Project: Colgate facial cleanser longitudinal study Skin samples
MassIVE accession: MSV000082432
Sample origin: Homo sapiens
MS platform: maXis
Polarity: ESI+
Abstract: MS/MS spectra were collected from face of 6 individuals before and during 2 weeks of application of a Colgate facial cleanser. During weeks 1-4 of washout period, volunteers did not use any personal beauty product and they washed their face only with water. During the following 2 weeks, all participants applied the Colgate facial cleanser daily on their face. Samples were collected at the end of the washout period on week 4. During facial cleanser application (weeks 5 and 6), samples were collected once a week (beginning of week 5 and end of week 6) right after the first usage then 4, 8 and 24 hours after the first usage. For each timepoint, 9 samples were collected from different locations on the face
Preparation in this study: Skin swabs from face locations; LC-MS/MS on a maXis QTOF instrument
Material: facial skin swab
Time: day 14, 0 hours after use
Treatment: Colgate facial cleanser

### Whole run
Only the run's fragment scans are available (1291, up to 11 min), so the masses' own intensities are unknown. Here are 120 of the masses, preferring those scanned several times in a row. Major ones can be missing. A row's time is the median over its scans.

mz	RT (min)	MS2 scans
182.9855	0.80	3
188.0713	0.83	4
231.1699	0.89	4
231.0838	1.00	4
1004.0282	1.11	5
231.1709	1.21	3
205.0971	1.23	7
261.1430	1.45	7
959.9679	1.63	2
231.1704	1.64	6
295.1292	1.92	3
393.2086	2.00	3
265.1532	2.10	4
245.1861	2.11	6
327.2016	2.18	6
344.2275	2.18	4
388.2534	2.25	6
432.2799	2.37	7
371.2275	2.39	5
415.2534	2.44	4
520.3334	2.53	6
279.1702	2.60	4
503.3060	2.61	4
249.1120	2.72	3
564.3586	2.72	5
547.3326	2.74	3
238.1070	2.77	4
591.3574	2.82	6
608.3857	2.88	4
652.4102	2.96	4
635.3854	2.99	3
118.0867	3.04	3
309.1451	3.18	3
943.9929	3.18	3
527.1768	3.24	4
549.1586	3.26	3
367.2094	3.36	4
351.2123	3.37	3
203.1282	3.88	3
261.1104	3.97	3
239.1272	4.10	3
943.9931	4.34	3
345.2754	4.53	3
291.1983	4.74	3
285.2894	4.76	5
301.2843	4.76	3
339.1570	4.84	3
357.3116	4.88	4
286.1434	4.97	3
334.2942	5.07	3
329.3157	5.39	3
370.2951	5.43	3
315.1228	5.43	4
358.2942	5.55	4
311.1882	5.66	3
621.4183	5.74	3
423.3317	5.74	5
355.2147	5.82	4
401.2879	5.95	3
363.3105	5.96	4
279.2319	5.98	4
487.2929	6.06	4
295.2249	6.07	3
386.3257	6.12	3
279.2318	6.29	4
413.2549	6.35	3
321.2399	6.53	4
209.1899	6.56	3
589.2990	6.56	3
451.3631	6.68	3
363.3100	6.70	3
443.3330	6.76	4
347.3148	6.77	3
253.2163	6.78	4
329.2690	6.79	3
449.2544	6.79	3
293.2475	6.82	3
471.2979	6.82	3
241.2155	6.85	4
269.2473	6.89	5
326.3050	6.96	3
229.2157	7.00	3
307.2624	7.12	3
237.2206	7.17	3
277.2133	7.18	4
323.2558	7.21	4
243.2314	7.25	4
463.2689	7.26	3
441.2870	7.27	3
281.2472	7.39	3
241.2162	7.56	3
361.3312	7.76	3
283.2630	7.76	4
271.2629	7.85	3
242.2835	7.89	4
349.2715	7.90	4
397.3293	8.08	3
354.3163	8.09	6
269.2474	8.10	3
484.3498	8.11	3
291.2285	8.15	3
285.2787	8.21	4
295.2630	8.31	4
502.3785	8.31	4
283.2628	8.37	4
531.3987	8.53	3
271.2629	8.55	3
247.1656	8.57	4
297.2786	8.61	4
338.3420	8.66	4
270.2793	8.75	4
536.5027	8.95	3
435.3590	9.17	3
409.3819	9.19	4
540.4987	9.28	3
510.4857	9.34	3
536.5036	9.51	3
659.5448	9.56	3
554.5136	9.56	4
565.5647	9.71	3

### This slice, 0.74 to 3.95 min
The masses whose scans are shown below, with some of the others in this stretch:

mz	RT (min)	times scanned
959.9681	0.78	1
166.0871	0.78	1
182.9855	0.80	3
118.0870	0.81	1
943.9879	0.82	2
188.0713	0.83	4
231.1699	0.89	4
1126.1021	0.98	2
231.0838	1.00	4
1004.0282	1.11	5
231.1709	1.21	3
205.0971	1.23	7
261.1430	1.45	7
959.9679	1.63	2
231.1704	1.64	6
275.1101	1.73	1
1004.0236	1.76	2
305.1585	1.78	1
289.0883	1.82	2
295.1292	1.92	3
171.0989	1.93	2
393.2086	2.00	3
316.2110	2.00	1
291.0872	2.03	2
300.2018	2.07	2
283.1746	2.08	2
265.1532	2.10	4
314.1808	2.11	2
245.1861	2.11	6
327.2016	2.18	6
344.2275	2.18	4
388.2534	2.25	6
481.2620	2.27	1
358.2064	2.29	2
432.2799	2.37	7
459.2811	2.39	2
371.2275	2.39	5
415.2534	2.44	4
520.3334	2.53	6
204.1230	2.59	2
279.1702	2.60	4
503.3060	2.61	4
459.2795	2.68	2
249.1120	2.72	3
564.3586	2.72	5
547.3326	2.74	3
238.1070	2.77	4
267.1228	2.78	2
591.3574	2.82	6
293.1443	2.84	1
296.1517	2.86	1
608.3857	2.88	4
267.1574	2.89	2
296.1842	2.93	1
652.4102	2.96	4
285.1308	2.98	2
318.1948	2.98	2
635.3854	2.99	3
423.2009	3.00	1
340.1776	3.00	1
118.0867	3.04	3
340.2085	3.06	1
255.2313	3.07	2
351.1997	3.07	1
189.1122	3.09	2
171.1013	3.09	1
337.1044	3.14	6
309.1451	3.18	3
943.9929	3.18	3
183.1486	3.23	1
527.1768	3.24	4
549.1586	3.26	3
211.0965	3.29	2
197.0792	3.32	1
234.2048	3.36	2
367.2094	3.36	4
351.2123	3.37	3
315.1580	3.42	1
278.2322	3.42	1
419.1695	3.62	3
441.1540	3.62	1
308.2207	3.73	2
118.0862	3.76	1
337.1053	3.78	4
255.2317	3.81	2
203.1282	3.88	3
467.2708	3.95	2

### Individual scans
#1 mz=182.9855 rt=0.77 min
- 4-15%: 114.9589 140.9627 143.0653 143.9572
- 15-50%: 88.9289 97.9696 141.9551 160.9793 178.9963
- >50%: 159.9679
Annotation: Reads as inorganic or metal-containing ion.

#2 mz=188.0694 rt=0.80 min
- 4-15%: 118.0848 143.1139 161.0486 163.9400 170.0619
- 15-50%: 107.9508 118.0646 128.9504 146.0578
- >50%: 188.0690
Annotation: Best ion formula, uncertain: C11H10NO2+.

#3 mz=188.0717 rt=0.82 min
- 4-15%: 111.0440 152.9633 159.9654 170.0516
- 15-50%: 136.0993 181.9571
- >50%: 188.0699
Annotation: Composition C11H10NO2+; not identified further. This scan alone may not settle the call.

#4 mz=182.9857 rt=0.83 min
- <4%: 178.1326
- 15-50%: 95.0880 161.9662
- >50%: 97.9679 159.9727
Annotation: Reads as inorganic or metal-containing ion. This scan alone may not settle the call.

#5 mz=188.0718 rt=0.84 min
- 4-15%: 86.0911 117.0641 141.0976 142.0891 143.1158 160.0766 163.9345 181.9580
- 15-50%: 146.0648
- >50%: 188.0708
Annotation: Composition C11H10NO2+; not identified further. This scan alone may not settle the call.

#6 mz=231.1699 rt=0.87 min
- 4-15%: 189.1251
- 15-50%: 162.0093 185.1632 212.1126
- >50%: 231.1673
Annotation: Best ion formula, uncertain: C11H23N2O3+.

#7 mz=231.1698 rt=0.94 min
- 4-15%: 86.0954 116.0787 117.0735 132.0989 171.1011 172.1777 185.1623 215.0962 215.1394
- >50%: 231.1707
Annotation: Likely formula C11H22N2O3 ([M+H]+, ion C11H23N2O3+).

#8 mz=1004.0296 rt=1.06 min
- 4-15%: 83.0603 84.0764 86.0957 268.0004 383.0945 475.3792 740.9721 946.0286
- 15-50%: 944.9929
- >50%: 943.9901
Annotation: By mass alone: 86.0957 C5H12N+, 83.0603 C4H7N2+. Formula: undetermined. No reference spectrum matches.

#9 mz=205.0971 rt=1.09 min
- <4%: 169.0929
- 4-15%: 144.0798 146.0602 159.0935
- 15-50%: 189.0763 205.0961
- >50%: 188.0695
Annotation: Likely Tryptophan, NC(Cc1c[nH]c2ccccc12)C(=O)O (C11H12N2O2, [M+H]+). Likely class: Indoles and derivatives.
Peak formulas, by exact mass: 205.0961 precursor; 188.0695 C11H10NO2+ loss of NH3; 146.0602 C9H8NO+ loss of C2H5NO; 144.0798 C10H10N+ loss of CH3NO2
Possible structures for C11H12N2O2 [M+H]+ (probability): 0.82 Tryptophan, NC(Cc1c[nH]c2ccccc12)C(=O)O; 0.18 other

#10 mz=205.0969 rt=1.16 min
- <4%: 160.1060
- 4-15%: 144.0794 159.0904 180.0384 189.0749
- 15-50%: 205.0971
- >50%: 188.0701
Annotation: Likely Tryptophan, NC(Cc1c[nH]c2ccccc12)C(=O)O (C11H12N2O2, [M+H]+).
Peak formulas, by exact mass: 205.0971 precursor; 188.0701 C11H10NO2+ loss of NH3; 159.0904 C10H11N2+ tryptophan immonium; 144.0794 C10H10N+ loss of CH3NO2
Possible structures for C11H12N2O2 [M+H]+ (probability): 0.77 Tryptophan, NC(Cc1c[nH]c2ccccc12)C(=O)O; 0.23 other

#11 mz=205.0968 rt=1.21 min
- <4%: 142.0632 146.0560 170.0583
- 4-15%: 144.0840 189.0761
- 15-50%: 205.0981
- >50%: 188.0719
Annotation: Composition C11H13N2O2+; not identified further. This scan alone may not settle the call.

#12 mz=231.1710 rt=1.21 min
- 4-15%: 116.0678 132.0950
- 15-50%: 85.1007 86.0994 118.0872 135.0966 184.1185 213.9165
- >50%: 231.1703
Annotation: Composition C11H23N2O3+; not identified further. This scan alone may not settle the call.

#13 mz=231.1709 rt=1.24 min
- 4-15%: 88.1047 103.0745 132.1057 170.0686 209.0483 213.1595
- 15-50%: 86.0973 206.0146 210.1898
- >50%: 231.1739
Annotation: Precursor loses H2O to 213.1595. By mass alone: 86.0973 C5H12N+. Commonly read as 86.0973 (leucine or isoleucine immonium), though other structures fit. Formula: undetermined. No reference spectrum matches.

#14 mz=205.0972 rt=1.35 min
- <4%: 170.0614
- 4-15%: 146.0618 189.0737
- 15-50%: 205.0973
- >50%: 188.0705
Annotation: Likely Tryptophan, NC(Cc1c[nH]c2ccccc12)C(=O)O (C11H12N2O2, [M+H]+). This scan alone may not settle the call.
Peak formulas, by exact mass: 205.0973 precursor; 188.0705 C11H10NO2+ loss of NH3
Possible structures for C11H12N2O2 [M+H]+ (probability): 0.72 Tryptophan, NC(Cc1c[nH]c2ccccc12)C(=O)O; 0.28 other

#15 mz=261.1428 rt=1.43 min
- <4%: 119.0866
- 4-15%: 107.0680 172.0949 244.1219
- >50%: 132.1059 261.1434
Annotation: Composition C11H21N2O5+; not identified further. This scan alone may not settle the call.

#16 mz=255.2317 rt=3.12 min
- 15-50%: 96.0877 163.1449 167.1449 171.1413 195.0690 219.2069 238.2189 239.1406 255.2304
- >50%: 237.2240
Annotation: Likely formula C16H30O2 ([M+H]+, ion C16H31O2+).

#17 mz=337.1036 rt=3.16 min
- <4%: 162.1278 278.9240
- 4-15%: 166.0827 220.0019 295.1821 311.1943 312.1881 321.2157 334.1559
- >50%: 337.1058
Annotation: Best ion formula, uncertain: C18H18NaO5+. This ion alone may not settle the call.

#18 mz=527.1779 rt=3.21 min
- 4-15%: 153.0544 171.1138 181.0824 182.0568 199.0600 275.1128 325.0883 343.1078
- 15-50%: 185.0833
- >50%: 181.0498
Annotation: Likely formula C24H30O13 ([M+H]+, ion C24H31O13+). This scan alone may not settle the call.
Peak formulas, by exact mass: 275.1128 C12H19O7+; 199.0600 C9H11O5+; 181.0498 C9H9O4+; 153.0544 C8H9O3+
Possible structures for C24H30O13 [M+H]+ (probability): 0.17 COc1cc(C(=O)OCC2OC(Oc3cc(OC)c(OC)c(OC)c3)C(O)C(O)C2O)cc(OC)c1O; 0.03 COc1cc(OC)c(OC2OC(COC(=O)c3cc(OC)c(O)c(OC)c3)C(O)C(O)C2O)c(OC)c1 (in silico); 0.80 other

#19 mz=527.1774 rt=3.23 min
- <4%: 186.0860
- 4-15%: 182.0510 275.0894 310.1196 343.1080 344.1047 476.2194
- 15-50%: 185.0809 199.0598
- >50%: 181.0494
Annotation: [M+H]+ of C24H30O13; a weak lead is COc1cc(C(=O)OCC2OC(Oc3cc(OC)c(OC)c(OC)c3)C(O)C(O)C2O)cc(OC)c1O or something close to it. Likely class: Tannins.
Peak formulas, by exact mass: 275.0894 C15H15O5+; 199.0598 C9H11O5+; 185.0809 C9H13O4+; 181.0494 C9H9O4+
Possible structures for C24H30O13 [M+H]+ (probability): 0.12 COc1cc(C(=O)OCC2OC(Oc3cc(OC)c(OC)c(OC)c3)C(O)C(O)C2O)cc(OC)c1O; 0.04 COc1cc(OC)c(OC2OC(COC(=O)c3cc(OC)c(O)c(OC)c3)C(O)C(O)C2O)c(OC)c1 (in silico); 0.84 other

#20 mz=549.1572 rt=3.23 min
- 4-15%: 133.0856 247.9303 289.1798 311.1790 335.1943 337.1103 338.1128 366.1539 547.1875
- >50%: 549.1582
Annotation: Comes out with scan 19, and together they fit one molecule, C24H30O13, as [M+H]+ there and [M+Na]+ here. So this ion is probably C24H30NaO13+.
Peak formulas, by exact mass: 549.1582 precursor; 289.1798 C18H25O3+; 133.0856 C6H13O3+

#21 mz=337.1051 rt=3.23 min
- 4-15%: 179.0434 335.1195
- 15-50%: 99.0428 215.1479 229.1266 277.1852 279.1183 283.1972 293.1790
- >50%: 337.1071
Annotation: Composition C18H18NaO5+; not identified further. This ion alone may not settle the call. Some main peaks are unassigned, so the spectrum may be mixed.

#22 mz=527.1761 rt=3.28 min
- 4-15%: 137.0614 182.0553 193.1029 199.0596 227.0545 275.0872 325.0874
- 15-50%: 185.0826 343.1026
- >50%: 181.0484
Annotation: Likely formula C24H30O13 ([M+H]+, ion C24H31O13+).
Peak formulas, by exact mass: 343.1026 C15H19O9+ loss of C9H12O4; 227.0545 C10H11O6+; 199.0596 C9H11O5+; 181.0484 C9H9O4+
Possible structures for C24H30O13 [M+H]+ (probability): 0.18 COc1cc(C(=O)OCC2OC(Oc3cc(OC)c(OC)c(OC)c3)C(O)C(O)C2O)cc(OC)c1O; 0.82 other

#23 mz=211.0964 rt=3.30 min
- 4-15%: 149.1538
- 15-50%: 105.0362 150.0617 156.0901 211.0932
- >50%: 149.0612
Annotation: Composition C11H15O4+; not identified further. This scan alone may not settle the call.

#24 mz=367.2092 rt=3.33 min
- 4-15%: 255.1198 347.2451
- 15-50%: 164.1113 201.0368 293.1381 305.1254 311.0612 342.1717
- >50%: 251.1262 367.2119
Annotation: Best ion formula, uncertain: C18H32NaO6+. This scan alone may not settle the call.

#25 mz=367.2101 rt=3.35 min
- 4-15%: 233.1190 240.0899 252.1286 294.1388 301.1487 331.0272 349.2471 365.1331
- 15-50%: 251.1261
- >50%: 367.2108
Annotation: Best ion formula, uncertain: C18H32NaO6+. This scan alone may not settle the call.

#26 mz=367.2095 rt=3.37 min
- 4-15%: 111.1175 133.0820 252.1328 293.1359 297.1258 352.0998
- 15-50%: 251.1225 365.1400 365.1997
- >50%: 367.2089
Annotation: Best ion formula, uncertain: C18H32NaO6+. This scan alone may not settle the call.

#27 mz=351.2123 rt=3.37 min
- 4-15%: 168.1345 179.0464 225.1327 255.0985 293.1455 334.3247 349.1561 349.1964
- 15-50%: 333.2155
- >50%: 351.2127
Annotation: Best ion formula, uncertain: C18H32NaO5+. This ion alone may not settle the call.

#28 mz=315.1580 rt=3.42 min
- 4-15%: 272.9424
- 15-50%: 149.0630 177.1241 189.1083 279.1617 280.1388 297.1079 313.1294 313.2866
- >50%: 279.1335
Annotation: Best ion formula, uncertain: C19H23O4+. Some main peaks are unassigned, so the spectrum may be mixed.

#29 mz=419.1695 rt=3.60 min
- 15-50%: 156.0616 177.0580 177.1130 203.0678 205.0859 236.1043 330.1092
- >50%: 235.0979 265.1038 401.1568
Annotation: Likely formula C22H26O8 ([M+H]+, ion C22H27O8+). Some main peaks are unassigned, so the spectrum may be mixed.

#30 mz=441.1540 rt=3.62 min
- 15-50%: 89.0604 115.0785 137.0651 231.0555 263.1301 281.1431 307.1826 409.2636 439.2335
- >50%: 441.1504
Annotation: Appears at about the same time as scan 29, and together they fit one molecule, C22H26O8, as [M+H]+ there and [M+Na]+ here. The ion is then C22H26NaO8+.

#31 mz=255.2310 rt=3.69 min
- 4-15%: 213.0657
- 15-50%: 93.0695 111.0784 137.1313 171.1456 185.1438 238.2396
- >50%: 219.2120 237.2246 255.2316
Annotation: Likely formula C16H30O2 ([M+H]+, ion C16H31O2+). Some main peaks are unassigned, so the spectrum may be mixed.

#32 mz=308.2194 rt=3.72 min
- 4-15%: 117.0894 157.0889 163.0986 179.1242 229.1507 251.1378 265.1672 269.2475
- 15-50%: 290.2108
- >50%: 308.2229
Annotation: Composition C18H30NO3+; not identified further. This scan alone may not settle the call.
Peak formulas, by exact mass: 308.2229 precursor; 290.2108 C18H28NO2+ loss of H2O

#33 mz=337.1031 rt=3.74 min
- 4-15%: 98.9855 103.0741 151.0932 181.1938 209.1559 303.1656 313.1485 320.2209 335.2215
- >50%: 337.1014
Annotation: Composition C18H18NaO5+; not identified further. This ion alone may not settle the call.

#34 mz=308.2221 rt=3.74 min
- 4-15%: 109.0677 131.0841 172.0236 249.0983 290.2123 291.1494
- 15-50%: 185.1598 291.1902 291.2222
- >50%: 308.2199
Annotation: Best ion formula, uncertain: C18H30NO3+.

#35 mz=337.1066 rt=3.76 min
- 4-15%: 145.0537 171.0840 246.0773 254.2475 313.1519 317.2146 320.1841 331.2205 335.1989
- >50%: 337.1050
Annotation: Best ion formula, uncertain: C18H18NaO5+. This ion alone may not settle the call.

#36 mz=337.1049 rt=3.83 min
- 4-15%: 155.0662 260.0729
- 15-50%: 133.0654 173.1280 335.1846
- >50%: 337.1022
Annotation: Best ion formula, uncertain: C18H18NaO5+. This ion alone may not settle the call.

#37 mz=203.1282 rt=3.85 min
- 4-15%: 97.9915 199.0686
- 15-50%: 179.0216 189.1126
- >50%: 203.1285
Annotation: Best ion formula, uncertain: C10H19O4+. This scan alone may not settle the call.

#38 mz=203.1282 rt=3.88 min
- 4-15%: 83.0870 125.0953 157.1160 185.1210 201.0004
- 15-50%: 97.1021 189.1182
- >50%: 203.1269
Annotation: Best ion formula, uncertain: C10H19O4+.

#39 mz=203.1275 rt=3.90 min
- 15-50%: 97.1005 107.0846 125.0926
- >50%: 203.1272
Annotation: Composition C10H19O4+; not identified further. This scan alone may not settle the call.
Peak formulas, by exact mass: 203.1272 precursor; 107.0846 C8H11+; 97.1005 C7H13+ loss of C3H6O4

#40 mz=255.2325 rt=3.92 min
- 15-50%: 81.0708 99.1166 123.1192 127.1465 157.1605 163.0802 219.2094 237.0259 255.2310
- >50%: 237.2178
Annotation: Best ion formula, uncertain: C16H31O2+. Some main peaks are unassigned, so the spectrum may be mixed.

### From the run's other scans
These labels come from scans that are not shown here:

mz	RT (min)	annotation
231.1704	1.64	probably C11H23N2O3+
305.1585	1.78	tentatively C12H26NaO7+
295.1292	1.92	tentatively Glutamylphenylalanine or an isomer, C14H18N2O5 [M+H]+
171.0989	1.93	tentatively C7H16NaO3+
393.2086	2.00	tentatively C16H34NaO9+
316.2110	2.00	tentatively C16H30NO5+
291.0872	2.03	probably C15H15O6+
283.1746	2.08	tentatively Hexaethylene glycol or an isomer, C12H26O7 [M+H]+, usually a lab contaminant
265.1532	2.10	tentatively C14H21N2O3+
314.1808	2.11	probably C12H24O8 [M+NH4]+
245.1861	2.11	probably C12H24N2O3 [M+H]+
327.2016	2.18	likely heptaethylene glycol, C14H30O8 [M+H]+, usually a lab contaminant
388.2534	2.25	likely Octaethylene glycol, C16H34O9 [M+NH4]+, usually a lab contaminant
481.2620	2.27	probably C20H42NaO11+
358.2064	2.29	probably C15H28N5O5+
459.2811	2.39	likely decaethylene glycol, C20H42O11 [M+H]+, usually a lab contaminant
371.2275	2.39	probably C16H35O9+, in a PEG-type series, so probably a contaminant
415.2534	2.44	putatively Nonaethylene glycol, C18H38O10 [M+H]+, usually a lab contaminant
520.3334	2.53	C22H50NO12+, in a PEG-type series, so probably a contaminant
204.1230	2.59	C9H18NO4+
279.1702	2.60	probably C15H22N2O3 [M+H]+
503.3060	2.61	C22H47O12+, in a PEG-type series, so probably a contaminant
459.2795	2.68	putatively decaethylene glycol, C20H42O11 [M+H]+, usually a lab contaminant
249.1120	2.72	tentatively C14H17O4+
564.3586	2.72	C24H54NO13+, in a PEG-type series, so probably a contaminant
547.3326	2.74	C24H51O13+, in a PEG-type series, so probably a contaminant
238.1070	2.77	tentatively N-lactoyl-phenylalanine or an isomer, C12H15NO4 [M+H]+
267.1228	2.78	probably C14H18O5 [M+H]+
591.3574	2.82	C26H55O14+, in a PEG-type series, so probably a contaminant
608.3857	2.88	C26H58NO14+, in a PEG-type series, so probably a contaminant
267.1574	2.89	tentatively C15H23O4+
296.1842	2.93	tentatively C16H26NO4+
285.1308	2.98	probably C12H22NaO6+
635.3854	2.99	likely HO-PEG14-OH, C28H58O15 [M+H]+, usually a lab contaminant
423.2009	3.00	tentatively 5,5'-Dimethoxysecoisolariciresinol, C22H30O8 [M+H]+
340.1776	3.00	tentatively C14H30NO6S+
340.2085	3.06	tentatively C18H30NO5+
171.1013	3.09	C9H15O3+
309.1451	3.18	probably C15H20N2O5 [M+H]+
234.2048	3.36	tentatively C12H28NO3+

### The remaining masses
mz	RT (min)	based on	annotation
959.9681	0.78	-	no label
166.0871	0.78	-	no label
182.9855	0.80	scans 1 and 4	probably an inorganic or metal-containing ion
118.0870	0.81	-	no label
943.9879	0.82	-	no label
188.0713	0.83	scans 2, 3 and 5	tentatively C11H10NO2+
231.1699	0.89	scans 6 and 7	probably C11H22N2O3 [M+H]+
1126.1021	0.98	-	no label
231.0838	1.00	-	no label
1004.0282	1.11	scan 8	no label
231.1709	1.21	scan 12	probably C11H23N2O3+
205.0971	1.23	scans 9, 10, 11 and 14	likely Tryptophan, C11H12N2O2 [M+H]+
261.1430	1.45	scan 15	probably C11H21N2O5+
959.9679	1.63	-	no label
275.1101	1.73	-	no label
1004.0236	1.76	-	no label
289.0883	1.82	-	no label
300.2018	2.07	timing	probably [M+NH4]+ of the molecule that gives 283.1746 (tentatively Hexaethylene glycol or an isomer), usually a lab contaminant
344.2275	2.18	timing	probably [M+NH4]+ of the molecule that gives 327.2016 (likely heptaethylene glycol), usually a lab contaminant
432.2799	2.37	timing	probably [M+NH4]+ of the molecule that gives 415.2534 (putatively Nonaethylene glycol), usually a lab contaminant
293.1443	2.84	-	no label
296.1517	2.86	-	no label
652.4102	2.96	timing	probably [M+NH4]+ of the molecule that gives 635.3854 (likely HO-PEG14-OH), usually a lab contaminant
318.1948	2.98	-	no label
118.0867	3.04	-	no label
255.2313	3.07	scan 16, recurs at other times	probably C16H30O2 [M+H]+ (perhaps background, or a peak's tail)
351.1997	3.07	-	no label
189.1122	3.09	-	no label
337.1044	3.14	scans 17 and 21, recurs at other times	tentatively C18H18NaO5+ (perhaps background, or a peak's tail)
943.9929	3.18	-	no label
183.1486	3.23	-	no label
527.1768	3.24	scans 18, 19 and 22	tentatively COc1cc(C(=O)OCC2OC(Oc3cc(OC)c(OC)c(OC)c3)C(O)C(O)C2O)cc(OC)c1O or an isomer, C24H30O13 [M+H]+
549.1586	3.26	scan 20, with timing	probably [M+Na]+ of the molecule that gives 527.1768 (C24H30O13)
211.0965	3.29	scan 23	probably C11H15O4+
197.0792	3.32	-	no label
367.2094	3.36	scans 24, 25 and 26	tentatively C18H32NaO6+
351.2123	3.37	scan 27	tentatively C18H32NaO5+
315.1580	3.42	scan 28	tentatively C19H23O4+ (the spectrum may be mixed)
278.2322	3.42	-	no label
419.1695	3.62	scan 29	probably C22H26O8 [M+H]+ (the spectrum may be mixed)
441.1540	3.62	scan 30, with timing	probably [M+Na]+ of the molecule that gives 419.1695 (C22H26O8)
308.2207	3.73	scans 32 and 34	probably C18H30NO3+
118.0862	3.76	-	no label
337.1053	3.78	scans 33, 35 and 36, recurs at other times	probably C18H18NaO5+ (perhaps background, or a peak's tail)
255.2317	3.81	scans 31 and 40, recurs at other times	probably C16H30O2 [M+H]+ (the spectrum may be mixed) (perhaps background, or a peak's tail)
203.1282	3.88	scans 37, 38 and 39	tentatively C10H19O4+
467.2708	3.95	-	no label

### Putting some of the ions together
- At 2.08 min, 2 masses probably come from one molecule, tentatively Hexaethylene glycol or an isomer (C12H26O7), usually a lab contaminant: 283.1746 [M+H]+ and 300.2018 [M+NH4]+.
- At 2.18 min, 2 masses probably come from one molecule, likely heptaethylene glycol (C14H30O8), usually a lab contaminant: 327.2016 [M+H]+ and 344.2275 [M+NH4]+.
- At 2.44 min, 2 masses probably come from one molecule, putatively Nonaethylene glycol (C18H38O10), usually a lab contaminant: 415.2534 [M+H]+ and 432.2799 [M+NH4]+.
- At 2.99 min, 2 masses probably come from one molecule, likely HO-PEG14-OH (C28H58O15), usually a lab contaminant: 635.3854 [M+H]+ and 652.4102 [M+NH4]+.
- At 3.24 min, 2 masses probably come from one molecule, tentatively COc1cc(C(=O)OCC2OC(Oc3cc(OC)c(OC)c(OC)c3)C(O)C(O)C2O)cc(OC)c1O or an isomer (C24H30O13): 527.1768 [M+H]+ and 549.1586 [M+Na]+.
- At 3.62 min, 2 masses probably come from one molecule, C22H26O8: 419.1695 [M+H]+ and 441.1540 [M+Na]+.